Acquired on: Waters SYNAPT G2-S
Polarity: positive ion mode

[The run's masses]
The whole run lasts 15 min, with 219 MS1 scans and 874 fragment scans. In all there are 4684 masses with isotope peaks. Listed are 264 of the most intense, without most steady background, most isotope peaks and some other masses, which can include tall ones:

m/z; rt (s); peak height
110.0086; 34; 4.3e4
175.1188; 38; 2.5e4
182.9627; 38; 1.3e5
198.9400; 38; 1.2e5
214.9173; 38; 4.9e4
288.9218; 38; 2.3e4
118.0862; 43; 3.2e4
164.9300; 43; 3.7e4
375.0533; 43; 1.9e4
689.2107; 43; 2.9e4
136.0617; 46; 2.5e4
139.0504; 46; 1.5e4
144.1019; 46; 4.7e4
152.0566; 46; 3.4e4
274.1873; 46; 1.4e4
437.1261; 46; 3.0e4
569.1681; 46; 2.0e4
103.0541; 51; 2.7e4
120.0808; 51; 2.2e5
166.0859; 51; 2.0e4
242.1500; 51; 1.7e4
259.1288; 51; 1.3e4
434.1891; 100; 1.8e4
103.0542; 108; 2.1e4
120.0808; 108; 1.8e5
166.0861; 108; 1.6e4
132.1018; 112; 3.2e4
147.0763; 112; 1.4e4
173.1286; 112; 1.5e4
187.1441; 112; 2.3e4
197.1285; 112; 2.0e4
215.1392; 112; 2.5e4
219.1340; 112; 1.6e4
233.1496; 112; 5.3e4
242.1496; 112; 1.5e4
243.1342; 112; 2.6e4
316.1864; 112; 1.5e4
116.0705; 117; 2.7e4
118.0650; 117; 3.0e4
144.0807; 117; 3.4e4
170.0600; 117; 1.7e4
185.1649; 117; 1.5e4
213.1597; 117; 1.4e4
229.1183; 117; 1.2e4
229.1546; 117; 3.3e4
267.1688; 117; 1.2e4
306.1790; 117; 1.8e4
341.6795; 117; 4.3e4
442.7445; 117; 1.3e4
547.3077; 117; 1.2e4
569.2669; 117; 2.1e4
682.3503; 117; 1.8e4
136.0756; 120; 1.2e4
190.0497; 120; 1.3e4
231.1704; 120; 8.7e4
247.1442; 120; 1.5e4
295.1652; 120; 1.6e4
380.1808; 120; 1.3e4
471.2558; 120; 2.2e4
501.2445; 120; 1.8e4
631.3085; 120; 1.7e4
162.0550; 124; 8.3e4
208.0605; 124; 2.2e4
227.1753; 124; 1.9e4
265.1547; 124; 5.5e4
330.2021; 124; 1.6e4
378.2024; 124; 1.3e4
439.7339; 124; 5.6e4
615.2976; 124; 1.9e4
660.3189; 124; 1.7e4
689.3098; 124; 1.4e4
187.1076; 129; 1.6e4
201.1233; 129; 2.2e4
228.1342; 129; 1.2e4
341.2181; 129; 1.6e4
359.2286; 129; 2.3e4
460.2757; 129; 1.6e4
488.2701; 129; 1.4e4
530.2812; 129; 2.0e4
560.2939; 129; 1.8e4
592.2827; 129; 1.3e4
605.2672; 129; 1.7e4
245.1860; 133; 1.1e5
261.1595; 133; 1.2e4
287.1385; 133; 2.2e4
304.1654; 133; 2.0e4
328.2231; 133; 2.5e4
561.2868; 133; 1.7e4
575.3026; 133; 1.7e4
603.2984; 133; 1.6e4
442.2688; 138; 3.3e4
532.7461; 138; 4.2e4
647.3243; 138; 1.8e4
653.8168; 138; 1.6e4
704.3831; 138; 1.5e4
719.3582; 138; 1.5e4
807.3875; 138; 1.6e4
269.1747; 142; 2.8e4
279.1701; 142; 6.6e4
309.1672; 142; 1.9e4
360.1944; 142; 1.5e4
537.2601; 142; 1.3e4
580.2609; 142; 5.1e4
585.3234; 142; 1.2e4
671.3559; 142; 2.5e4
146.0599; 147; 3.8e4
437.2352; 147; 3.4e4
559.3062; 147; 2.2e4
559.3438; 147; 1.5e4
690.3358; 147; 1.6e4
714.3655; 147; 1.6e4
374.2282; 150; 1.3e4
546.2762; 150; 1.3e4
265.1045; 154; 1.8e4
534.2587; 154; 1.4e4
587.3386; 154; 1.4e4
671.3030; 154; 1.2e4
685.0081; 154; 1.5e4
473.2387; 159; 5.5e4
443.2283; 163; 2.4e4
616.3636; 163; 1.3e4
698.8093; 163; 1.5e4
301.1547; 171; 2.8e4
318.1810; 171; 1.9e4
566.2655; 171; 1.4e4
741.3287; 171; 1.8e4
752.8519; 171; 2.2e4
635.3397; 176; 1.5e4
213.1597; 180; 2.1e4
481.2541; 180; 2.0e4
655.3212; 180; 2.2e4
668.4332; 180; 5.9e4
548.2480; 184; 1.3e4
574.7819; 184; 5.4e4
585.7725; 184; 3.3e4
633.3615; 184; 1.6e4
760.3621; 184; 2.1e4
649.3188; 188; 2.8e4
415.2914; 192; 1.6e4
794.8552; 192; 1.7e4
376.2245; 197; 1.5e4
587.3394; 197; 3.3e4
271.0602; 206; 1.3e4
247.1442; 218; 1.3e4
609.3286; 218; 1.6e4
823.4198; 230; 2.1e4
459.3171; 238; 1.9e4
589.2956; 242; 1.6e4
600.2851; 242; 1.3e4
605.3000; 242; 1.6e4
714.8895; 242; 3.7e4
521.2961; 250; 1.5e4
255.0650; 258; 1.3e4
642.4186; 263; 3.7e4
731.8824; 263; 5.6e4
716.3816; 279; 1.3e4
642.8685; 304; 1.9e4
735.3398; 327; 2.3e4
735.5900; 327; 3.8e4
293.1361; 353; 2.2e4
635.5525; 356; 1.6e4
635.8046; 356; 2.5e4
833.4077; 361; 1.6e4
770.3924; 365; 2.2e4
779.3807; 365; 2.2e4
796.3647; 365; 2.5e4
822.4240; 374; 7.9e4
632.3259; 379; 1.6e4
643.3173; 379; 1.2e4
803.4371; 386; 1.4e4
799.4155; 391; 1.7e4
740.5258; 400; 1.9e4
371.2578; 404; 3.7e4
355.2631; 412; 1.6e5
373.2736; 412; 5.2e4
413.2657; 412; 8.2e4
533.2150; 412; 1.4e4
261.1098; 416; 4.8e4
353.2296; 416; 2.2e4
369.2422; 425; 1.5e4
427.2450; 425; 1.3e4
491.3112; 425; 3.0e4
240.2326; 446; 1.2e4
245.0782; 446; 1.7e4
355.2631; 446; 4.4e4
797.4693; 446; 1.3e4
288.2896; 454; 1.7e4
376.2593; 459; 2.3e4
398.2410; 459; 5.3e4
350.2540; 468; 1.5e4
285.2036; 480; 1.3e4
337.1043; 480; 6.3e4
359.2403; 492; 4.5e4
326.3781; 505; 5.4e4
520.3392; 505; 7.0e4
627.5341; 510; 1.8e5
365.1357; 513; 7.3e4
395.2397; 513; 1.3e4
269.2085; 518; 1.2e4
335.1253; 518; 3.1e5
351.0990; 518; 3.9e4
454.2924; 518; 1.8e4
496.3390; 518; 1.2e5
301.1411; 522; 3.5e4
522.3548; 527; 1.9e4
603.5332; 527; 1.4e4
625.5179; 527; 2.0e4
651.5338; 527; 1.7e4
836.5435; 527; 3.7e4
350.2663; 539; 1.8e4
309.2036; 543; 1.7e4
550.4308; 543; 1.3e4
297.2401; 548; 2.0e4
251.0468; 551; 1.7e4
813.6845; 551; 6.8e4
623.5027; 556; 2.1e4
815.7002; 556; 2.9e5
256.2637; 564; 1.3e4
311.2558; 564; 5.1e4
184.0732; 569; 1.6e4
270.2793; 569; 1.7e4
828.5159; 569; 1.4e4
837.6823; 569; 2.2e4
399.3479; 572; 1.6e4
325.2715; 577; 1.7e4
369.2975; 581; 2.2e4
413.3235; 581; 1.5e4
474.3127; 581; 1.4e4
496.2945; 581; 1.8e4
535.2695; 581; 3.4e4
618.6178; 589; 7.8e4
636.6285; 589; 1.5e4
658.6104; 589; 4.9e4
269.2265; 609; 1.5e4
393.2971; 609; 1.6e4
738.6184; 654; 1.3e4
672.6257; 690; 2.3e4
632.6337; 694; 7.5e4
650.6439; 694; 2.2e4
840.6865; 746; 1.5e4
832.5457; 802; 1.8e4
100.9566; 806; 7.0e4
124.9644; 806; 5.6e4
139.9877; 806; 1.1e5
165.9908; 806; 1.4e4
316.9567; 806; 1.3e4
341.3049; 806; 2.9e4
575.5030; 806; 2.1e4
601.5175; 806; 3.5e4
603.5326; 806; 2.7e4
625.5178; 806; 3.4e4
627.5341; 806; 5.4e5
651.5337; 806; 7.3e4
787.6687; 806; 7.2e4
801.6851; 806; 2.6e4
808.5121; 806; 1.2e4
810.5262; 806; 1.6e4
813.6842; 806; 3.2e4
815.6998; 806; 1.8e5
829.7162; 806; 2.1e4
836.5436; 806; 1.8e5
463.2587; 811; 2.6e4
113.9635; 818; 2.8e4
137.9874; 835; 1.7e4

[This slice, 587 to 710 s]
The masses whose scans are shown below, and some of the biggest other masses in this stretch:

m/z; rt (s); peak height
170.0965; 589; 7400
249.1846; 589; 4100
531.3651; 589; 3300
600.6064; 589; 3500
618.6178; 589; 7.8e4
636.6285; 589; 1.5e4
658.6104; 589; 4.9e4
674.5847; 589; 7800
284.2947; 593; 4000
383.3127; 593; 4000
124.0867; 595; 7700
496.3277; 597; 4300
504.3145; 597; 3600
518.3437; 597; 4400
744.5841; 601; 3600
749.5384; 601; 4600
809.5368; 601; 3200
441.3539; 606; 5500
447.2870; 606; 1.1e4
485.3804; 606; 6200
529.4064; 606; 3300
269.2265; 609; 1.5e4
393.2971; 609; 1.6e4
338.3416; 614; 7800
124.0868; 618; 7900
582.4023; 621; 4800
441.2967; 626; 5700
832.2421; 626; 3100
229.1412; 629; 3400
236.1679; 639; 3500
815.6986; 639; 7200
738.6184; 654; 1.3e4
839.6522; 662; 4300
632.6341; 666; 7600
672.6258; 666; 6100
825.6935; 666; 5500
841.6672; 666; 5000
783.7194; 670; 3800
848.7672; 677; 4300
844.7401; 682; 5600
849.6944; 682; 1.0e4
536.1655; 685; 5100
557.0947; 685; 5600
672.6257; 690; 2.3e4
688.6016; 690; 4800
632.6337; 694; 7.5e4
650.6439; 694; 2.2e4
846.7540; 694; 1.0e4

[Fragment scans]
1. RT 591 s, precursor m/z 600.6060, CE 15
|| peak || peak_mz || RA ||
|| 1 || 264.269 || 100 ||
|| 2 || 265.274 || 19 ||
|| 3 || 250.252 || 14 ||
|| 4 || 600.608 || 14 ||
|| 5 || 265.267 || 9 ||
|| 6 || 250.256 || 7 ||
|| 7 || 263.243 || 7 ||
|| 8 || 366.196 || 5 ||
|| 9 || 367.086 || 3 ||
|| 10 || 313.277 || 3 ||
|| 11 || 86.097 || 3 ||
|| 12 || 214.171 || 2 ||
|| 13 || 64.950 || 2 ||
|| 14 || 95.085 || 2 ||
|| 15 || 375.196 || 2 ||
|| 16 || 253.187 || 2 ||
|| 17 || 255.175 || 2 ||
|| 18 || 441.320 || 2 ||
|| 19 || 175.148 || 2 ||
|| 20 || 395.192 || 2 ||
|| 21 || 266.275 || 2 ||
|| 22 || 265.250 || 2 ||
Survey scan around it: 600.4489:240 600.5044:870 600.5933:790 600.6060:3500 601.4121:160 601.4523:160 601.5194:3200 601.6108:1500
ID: Probably Cer 41:1;O2, C41H81NO3, as [M+H-2H2O]+. Another ion of the same compound would help confirm this. The spectrum may be mixed.
Peaks:
  250.252 C17H32N+
  264.269 C18H34N+
  600.608 C41H78NO+ precursor

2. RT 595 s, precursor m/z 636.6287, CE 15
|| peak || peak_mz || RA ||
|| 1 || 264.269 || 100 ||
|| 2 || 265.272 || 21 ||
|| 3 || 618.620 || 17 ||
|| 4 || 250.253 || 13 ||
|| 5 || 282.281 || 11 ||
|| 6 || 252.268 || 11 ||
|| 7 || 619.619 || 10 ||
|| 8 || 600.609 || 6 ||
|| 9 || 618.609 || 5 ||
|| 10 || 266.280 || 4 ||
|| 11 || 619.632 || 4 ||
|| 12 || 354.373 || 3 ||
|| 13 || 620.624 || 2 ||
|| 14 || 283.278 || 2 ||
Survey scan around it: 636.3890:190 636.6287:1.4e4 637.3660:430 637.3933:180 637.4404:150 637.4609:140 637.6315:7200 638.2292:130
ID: Comes out with scan 1, and together they fit one molecule, C41H81NO3, as [M+H-2H2O]+ there and [M+H]+ here. Lipid: Cer 18:1;O2/23:0 (C41H81NO3, [M+H]+).
Peaks:
  250.253 C17H32N+
  252.268 C17H34N+
  264.269 C18H34N+
  282.281 C18H36NO+
  600.609 C41H78NO+ (loss of 2 H2O)
  618.620 C41H80NO2+ (loss of H2O)

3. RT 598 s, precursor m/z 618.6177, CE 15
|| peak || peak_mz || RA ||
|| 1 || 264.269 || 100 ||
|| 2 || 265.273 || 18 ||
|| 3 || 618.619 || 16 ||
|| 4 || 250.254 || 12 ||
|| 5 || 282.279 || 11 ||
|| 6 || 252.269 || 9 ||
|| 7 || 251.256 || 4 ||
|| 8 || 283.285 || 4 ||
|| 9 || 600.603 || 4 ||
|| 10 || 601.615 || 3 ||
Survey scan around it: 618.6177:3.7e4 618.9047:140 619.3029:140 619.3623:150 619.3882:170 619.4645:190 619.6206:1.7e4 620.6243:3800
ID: Appears at about the same time as scan 1, and together they fit one molecule, C41H81NO3, as [M+H-2H2O]+ there and [M+H-H2O]+ here. So this ion is probably C41H80NO2+.
Peaks:
  250.254 C17H32N+
  252.269 C17H34N+
  264.269 C18H34N+
  282.279 C18H36NO+
  618.619 C41H80NO2+ precursor

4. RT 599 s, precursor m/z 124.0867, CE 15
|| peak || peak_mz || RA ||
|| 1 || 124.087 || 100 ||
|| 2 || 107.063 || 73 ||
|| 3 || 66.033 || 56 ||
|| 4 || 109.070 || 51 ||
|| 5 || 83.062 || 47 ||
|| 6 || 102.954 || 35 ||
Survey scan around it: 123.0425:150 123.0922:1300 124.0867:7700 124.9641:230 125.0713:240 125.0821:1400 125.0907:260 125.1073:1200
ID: Composition C6H10N3+; not identified further.

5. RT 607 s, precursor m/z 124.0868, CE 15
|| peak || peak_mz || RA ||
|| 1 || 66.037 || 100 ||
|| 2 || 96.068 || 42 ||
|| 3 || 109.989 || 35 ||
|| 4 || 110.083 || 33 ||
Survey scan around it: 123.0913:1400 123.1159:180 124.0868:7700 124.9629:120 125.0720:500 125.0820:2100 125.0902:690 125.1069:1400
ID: Composition C6H10N3+; not identified further. A better scan would help confirm this. Much of the strong signal is not assigned to this ion.

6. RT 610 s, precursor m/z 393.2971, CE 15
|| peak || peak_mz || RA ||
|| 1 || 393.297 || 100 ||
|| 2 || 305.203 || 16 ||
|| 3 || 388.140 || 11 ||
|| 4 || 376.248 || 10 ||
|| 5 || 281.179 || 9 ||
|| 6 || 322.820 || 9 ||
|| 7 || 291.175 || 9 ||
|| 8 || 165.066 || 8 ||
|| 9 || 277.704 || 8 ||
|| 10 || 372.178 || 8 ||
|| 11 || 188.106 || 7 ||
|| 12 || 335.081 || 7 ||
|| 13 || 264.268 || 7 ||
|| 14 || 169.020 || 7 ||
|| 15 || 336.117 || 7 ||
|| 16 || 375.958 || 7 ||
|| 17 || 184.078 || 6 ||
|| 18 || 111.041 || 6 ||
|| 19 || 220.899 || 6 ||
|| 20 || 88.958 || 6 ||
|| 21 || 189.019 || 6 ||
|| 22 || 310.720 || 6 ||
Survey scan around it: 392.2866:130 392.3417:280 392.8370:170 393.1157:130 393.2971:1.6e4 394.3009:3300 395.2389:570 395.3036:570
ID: Best ion formula, uncertain: C22H42NaO4+. A better scan would help confirm this.

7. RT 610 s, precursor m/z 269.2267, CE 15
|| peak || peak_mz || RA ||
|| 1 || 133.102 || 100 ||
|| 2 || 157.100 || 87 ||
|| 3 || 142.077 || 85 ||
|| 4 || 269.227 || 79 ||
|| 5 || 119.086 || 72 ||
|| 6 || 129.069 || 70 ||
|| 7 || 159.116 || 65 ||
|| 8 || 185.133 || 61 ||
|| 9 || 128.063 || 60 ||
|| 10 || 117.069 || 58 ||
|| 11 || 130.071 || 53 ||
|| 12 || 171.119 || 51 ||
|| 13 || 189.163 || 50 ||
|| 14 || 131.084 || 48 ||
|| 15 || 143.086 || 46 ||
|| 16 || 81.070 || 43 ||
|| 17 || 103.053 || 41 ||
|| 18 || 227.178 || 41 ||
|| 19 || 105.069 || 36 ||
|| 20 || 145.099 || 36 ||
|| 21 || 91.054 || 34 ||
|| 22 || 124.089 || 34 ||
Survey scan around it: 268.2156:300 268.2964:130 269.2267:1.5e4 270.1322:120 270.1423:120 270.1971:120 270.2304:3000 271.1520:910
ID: Composition C20H29+; not identified further.
Peaks:
  81.070 C6H9+
  91.054 C7H7+
  105.069 C8H9+
  117.069 C9H9+
  119.086 C9H11+
  129.069 C10H9+
  131.084 C10H11+
  133.102 C10H13+
  143.086 C11H11+
  157.100 C12H13+
  159.116 C12H15+
  185.133 C14H17+ (loss of C6H12)
  189.163 C14H21+ (loss of C6H8)
  227.178 C17H23+ (loss of C3H6)
  269.227 C20H29+ precursor

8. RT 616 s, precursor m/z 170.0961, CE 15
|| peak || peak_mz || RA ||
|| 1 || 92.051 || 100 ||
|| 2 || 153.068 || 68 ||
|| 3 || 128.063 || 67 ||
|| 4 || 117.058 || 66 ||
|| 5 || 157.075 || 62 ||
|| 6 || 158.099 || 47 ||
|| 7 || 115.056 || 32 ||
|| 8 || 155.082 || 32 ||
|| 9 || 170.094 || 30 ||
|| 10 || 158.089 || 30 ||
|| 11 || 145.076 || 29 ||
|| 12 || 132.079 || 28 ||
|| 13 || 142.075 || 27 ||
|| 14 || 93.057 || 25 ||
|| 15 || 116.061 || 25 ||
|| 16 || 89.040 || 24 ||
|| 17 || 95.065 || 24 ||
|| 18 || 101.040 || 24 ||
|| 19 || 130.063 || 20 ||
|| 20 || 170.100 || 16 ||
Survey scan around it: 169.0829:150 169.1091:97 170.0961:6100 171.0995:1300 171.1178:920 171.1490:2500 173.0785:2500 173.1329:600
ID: Composition C12H12N+; not identified further.

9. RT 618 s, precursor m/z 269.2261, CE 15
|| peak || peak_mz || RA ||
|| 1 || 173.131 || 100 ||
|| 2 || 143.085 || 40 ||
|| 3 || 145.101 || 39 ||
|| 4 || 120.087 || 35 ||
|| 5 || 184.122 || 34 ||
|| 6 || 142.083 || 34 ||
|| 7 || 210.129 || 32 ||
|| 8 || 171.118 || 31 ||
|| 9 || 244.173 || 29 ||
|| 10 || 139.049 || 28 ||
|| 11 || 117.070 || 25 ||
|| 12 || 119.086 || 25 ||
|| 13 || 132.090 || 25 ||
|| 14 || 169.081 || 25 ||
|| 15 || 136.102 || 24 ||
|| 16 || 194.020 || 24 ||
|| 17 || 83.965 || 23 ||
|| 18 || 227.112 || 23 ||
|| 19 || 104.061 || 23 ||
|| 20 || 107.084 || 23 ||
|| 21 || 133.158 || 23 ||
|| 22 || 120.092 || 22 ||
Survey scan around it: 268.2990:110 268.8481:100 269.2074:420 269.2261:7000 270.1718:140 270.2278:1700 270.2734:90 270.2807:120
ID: Best ion formula, uncertain: C20H29+. Much of the strong signal is not assigned to this ion.

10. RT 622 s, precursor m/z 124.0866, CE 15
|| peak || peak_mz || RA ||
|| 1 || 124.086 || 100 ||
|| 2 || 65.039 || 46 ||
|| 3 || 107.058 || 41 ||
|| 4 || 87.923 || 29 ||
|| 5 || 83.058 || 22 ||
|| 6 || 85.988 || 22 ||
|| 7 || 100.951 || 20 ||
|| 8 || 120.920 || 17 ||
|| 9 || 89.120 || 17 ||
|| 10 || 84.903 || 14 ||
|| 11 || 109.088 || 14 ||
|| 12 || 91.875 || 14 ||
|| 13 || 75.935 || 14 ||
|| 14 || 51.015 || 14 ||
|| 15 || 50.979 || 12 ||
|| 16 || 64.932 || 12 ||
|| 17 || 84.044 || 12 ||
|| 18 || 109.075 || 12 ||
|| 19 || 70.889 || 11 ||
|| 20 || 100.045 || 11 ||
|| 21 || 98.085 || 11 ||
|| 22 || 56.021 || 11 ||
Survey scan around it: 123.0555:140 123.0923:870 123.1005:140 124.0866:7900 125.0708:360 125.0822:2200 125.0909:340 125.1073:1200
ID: Composition C6H10N3+; not identified further. A better scan would help confirm this. Much of the strong signal is not assigned to this ion.

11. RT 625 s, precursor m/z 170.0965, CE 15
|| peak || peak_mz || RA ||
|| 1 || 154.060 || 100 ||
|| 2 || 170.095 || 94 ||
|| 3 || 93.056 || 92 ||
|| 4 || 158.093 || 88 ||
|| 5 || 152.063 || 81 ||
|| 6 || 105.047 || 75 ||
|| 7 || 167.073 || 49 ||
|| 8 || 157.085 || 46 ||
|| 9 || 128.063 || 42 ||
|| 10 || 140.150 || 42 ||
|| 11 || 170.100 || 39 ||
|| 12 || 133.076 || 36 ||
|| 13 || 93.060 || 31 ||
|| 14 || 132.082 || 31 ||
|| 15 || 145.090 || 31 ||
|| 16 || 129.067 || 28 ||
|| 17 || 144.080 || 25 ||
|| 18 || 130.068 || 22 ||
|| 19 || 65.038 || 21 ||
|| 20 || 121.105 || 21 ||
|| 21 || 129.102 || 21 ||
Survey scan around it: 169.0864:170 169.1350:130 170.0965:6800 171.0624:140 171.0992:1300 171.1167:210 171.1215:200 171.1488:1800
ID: Composition C12H12N+; not identified further. A better scan would help confirm this. Much of the strong signal is not assigned to this ion.

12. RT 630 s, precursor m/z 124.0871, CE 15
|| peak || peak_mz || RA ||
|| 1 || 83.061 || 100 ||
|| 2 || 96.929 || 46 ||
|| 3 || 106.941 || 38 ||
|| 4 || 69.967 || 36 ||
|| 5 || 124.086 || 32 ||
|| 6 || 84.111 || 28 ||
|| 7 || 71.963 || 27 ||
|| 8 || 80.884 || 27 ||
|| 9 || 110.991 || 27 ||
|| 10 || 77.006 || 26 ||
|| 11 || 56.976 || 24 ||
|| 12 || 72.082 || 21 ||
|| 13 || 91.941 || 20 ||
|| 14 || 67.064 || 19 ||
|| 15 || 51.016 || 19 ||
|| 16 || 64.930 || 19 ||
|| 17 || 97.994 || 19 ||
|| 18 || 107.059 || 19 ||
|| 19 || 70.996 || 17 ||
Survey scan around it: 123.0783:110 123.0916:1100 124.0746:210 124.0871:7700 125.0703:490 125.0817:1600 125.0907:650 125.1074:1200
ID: Best ion formula, uncertain: C6H10N3+. Much of the strong signal is not assigned to this ion.

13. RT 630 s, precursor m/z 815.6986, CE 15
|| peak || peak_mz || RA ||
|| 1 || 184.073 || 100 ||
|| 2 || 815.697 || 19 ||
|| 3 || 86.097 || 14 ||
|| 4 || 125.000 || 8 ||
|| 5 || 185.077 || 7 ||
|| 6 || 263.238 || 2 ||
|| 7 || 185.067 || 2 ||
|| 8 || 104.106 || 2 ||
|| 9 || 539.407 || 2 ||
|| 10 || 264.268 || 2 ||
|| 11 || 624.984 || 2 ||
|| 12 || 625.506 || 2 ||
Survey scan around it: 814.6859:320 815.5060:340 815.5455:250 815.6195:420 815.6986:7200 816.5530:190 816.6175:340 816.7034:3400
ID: SM 42:1;O2, C47H95N2O6P, [M+H]+; sphingomyelin by its class-specific fragments.
Peaks:
  86.097 C5H12N+
  125.000 C2H6O4P+
  184.073 C5H15NO4P+
  815.697 C47H96N2O6P+ precursor

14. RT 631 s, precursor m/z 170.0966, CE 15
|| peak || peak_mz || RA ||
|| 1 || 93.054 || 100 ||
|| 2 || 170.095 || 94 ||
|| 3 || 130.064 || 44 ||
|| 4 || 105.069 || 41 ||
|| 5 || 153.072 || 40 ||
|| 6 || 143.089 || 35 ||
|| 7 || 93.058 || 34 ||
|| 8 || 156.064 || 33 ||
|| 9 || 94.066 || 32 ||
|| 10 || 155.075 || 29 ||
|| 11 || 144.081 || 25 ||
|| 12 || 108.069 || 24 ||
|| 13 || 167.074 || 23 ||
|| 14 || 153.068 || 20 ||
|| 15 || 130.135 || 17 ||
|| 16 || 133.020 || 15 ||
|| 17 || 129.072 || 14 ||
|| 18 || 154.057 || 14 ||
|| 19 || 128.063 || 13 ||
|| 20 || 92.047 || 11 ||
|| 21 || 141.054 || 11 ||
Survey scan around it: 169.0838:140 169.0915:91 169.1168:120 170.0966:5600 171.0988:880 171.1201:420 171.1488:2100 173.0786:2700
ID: Unknown.

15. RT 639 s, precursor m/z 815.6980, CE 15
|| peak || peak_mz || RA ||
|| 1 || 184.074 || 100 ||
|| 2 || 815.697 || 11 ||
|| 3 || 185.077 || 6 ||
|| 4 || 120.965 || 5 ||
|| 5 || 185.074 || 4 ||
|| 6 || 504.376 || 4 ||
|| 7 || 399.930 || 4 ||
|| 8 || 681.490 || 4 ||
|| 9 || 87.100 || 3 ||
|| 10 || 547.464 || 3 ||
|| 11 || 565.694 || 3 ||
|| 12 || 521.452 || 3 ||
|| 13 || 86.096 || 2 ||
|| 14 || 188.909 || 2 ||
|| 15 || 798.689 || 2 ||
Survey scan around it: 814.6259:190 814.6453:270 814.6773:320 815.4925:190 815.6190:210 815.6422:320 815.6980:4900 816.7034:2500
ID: SM 42:1;O2, C47H95N2O6P, [M+H]+; sphingomyelin by its class-specific fragments.
Peaks:
  184.074 C5H15NO4P+
  815.697 C47H96N2O6P+ precursor

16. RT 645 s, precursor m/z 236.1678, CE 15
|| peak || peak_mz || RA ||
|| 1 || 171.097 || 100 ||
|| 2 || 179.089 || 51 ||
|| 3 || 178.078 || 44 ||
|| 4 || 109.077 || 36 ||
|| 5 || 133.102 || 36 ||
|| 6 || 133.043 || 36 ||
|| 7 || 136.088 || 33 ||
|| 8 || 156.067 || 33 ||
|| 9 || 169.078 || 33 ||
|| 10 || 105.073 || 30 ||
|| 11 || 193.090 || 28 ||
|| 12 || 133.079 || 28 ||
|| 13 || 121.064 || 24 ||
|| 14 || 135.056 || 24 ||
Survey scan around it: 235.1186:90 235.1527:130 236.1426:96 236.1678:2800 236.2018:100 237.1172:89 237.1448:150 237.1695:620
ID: Unassigned.

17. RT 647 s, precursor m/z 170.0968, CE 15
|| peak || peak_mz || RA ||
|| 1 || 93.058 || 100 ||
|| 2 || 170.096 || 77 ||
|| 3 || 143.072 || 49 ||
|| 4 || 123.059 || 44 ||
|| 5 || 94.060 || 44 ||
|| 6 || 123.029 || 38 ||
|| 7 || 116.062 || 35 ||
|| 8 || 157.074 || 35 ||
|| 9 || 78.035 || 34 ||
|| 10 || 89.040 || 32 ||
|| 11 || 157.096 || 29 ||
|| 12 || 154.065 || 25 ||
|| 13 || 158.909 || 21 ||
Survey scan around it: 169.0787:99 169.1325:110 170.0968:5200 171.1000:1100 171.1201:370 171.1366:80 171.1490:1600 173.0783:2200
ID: Composition C12H12N+; not identified further. A better scan would help confirm this.

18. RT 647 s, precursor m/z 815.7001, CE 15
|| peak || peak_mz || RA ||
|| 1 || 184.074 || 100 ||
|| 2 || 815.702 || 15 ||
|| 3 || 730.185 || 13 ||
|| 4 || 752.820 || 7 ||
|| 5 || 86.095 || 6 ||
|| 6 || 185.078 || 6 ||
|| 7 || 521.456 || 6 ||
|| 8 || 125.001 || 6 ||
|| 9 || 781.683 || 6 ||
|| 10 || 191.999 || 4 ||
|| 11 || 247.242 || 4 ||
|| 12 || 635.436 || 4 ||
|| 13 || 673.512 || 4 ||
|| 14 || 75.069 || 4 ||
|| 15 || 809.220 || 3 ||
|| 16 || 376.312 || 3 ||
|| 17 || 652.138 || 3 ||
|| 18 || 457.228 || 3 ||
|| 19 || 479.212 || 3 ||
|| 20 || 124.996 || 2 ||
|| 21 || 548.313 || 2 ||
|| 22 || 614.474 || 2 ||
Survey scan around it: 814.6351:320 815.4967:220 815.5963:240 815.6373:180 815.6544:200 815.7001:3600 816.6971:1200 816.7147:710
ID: Fragments are those of a sphingomyelin. Mass fits SM 42:1;O2, C47H95N2O6P, as [M+H]+.
Peaks:
  86.095 C5H12N+
  125.001 C2H6O4P+
  184.074 C5H15NO4P+
  815.702 C47H96N2O6P+ precursor

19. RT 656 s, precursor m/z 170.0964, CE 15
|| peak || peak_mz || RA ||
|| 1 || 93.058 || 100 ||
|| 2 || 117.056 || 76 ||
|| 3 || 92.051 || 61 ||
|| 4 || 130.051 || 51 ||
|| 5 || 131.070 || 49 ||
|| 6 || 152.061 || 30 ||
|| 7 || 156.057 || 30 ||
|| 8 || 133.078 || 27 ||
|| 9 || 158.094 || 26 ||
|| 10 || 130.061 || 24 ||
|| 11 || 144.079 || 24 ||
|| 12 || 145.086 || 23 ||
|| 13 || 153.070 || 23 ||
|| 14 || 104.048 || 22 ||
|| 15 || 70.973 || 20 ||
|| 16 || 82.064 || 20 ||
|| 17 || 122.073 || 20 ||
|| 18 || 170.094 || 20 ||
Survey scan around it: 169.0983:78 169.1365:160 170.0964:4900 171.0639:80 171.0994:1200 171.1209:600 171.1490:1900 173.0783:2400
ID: Composition C12H12N+; not identified further. Much of the strong signal is not assigned to this ion.

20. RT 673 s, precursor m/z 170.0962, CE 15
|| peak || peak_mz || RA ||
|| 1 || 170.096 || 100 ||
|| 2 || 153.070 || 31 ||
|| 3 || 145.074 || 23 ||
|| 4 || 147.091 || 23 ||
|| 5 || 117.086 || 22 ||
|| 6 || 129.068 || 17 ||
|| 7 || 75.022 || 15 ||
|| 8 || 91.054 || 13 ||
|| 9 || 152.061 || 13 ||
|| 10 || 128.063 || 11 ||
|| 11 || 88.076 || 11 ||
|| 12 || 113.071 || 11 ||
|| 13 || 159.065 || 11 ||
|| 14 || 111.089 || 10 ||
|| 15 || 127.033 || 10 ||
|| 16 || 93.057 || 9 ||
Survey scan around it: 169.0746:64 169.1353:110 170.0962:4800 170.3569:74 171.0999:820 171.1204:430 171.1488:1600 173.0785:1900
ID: Composition C12H12N+; not identified further.

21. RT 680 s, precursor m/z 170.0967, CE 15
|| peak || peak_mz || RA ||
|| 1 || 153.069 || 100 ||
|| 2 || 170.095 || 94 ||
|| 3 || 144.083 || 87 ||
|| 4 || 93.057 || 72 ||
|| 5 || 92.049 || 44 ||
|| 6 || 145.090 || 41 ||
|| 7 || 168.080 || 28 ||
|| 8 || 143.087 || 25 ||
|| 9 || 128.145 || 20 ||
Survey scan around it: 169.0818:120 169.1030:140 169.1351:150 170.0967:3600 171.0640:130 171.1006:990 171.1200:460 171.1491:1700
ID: Composition C12H12N+; not identified further. Class: Benzene and substituted derivatives.
Peaks:
  92.049 C6H6N+ (loss of C6H6)
  143.087 C11H11+ (loss of HCN)
  153.069 C12H9+ (loss of NH3)
  170.095 C12H12N+ precursor

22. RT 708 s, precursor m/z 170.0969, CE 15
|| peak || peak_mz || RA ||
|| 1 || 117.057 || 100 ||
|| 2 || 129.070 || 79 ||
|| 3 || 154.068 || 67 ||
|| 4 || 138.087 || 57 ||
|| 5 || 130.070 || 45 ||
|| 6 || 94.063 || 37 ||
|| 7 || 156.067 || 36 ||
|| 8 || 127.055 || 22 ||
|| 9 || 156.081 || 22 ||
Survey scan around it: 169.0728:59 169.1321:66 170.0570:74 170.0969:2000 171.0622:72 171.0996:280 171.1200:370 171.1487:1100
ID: Best ion formula, uncertain: C12H12N+.

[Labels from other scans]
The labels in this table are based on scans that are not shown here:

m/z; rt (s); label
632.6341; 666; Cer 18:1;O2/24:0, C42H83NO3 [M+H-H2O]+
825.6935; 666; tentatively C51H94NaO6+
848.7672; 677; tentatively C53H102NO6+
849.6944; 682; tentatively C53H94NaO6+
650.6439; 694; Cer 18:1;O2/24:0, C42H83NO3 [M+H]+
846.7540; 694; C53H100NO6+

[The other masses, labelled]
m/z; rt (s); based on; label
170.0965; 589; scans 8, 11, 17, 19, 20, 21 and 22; probably C12H12N+
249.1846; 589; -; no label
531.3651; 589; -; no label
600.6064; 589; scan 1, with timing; probably [M+H-2H2O]+ of the molecule that gives 636.6285 (Cer 18:1;O2/23:0)
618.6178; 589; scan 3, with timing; probably [M+H-H2O]+ of the molecule that gives 636.6285 (Cer 18:1;O2/23:0)
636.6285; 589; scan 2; Cer 18:1;O2/23:0, C41H81NO3 [M+H]+
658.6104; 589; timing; probably [M+Na]+ of the molecule that gives 636.6285 (Cer 18:1;O2/23:0)
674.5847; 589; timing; probably [M+K]+ of the molecule that gives 636.6285 (Cer 18:1;O2/23:0)
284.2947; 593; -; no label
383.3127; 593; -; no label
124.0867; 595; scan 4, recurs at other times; probably C6H10N3+ (perhaps background, or a peak's tail)
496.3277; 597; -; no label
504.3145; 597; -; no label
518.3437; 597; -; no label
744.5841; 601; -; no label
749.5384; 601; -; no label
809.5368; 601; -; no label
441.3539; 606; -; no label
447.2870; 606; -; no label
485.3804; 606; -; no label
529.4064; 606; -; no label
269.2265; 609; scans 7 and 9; C20H29+
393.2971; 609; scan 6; tentatively C22H42NaO4+
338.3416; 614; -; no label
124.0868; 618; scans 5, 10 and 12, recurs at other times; probably C6H10N3+ (the spectrum may be mixed) (perhaps background, or a peak's tail)
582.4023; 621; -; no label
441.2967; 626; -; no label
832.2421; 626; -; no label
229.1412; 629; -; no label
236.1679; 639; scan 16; no label
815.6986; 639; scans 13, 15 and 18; SM 42:1;O2, C47H95N2O6P [M+H]+
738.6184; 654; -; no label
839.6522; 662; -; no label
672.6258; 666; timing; probably [M+Na]+ of the molecule that gives 632.6341 (Cer 18:1;O2/24:0)
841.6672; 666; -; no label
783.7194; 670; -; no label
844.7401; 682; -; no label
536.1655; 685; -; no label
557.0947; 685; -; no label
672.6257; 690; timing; probably [M+Na]+ of the molecule that gives 650.6439 (Cer 18:1;O2/24:0)
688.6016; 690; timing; probably [M+K]+ of the molecule that gives 650.6439 (Cer 18:1;O2/24:0)
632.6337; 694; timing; probably [M+H-H2O]+ of the molecule that gives 650.6439 (Cer 18:1;O2/24:0)

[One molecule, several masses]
- At 589 s, 5 masses probably come from one molecule, Cer 18:1;O2/23:0 (C41H81NO3): 636.6285 [M+H]+, 658.6104 [M+Na]+, 674.5847 [M+K]+, 618.6178 [M+H-H2O]+ and 600.6064 [M+H-2H2O]+.
- At 666 s, 2 masses probably come from one molecule, Cer 18:1;O2/24:0 (C42H83NO3): 632.6341 [M+H-H2O]+ and 672.6258 [M+Na]+.
- At 694 s, 4 masses probably come from one molecule, Cer 18:1;O2/24:0 (C42H83NO3): 650.6439 [M+H]+, 672.6257 [M+Na]+, 688.6016 [M+K]+ and 632.6337 [M+H-H2O]+.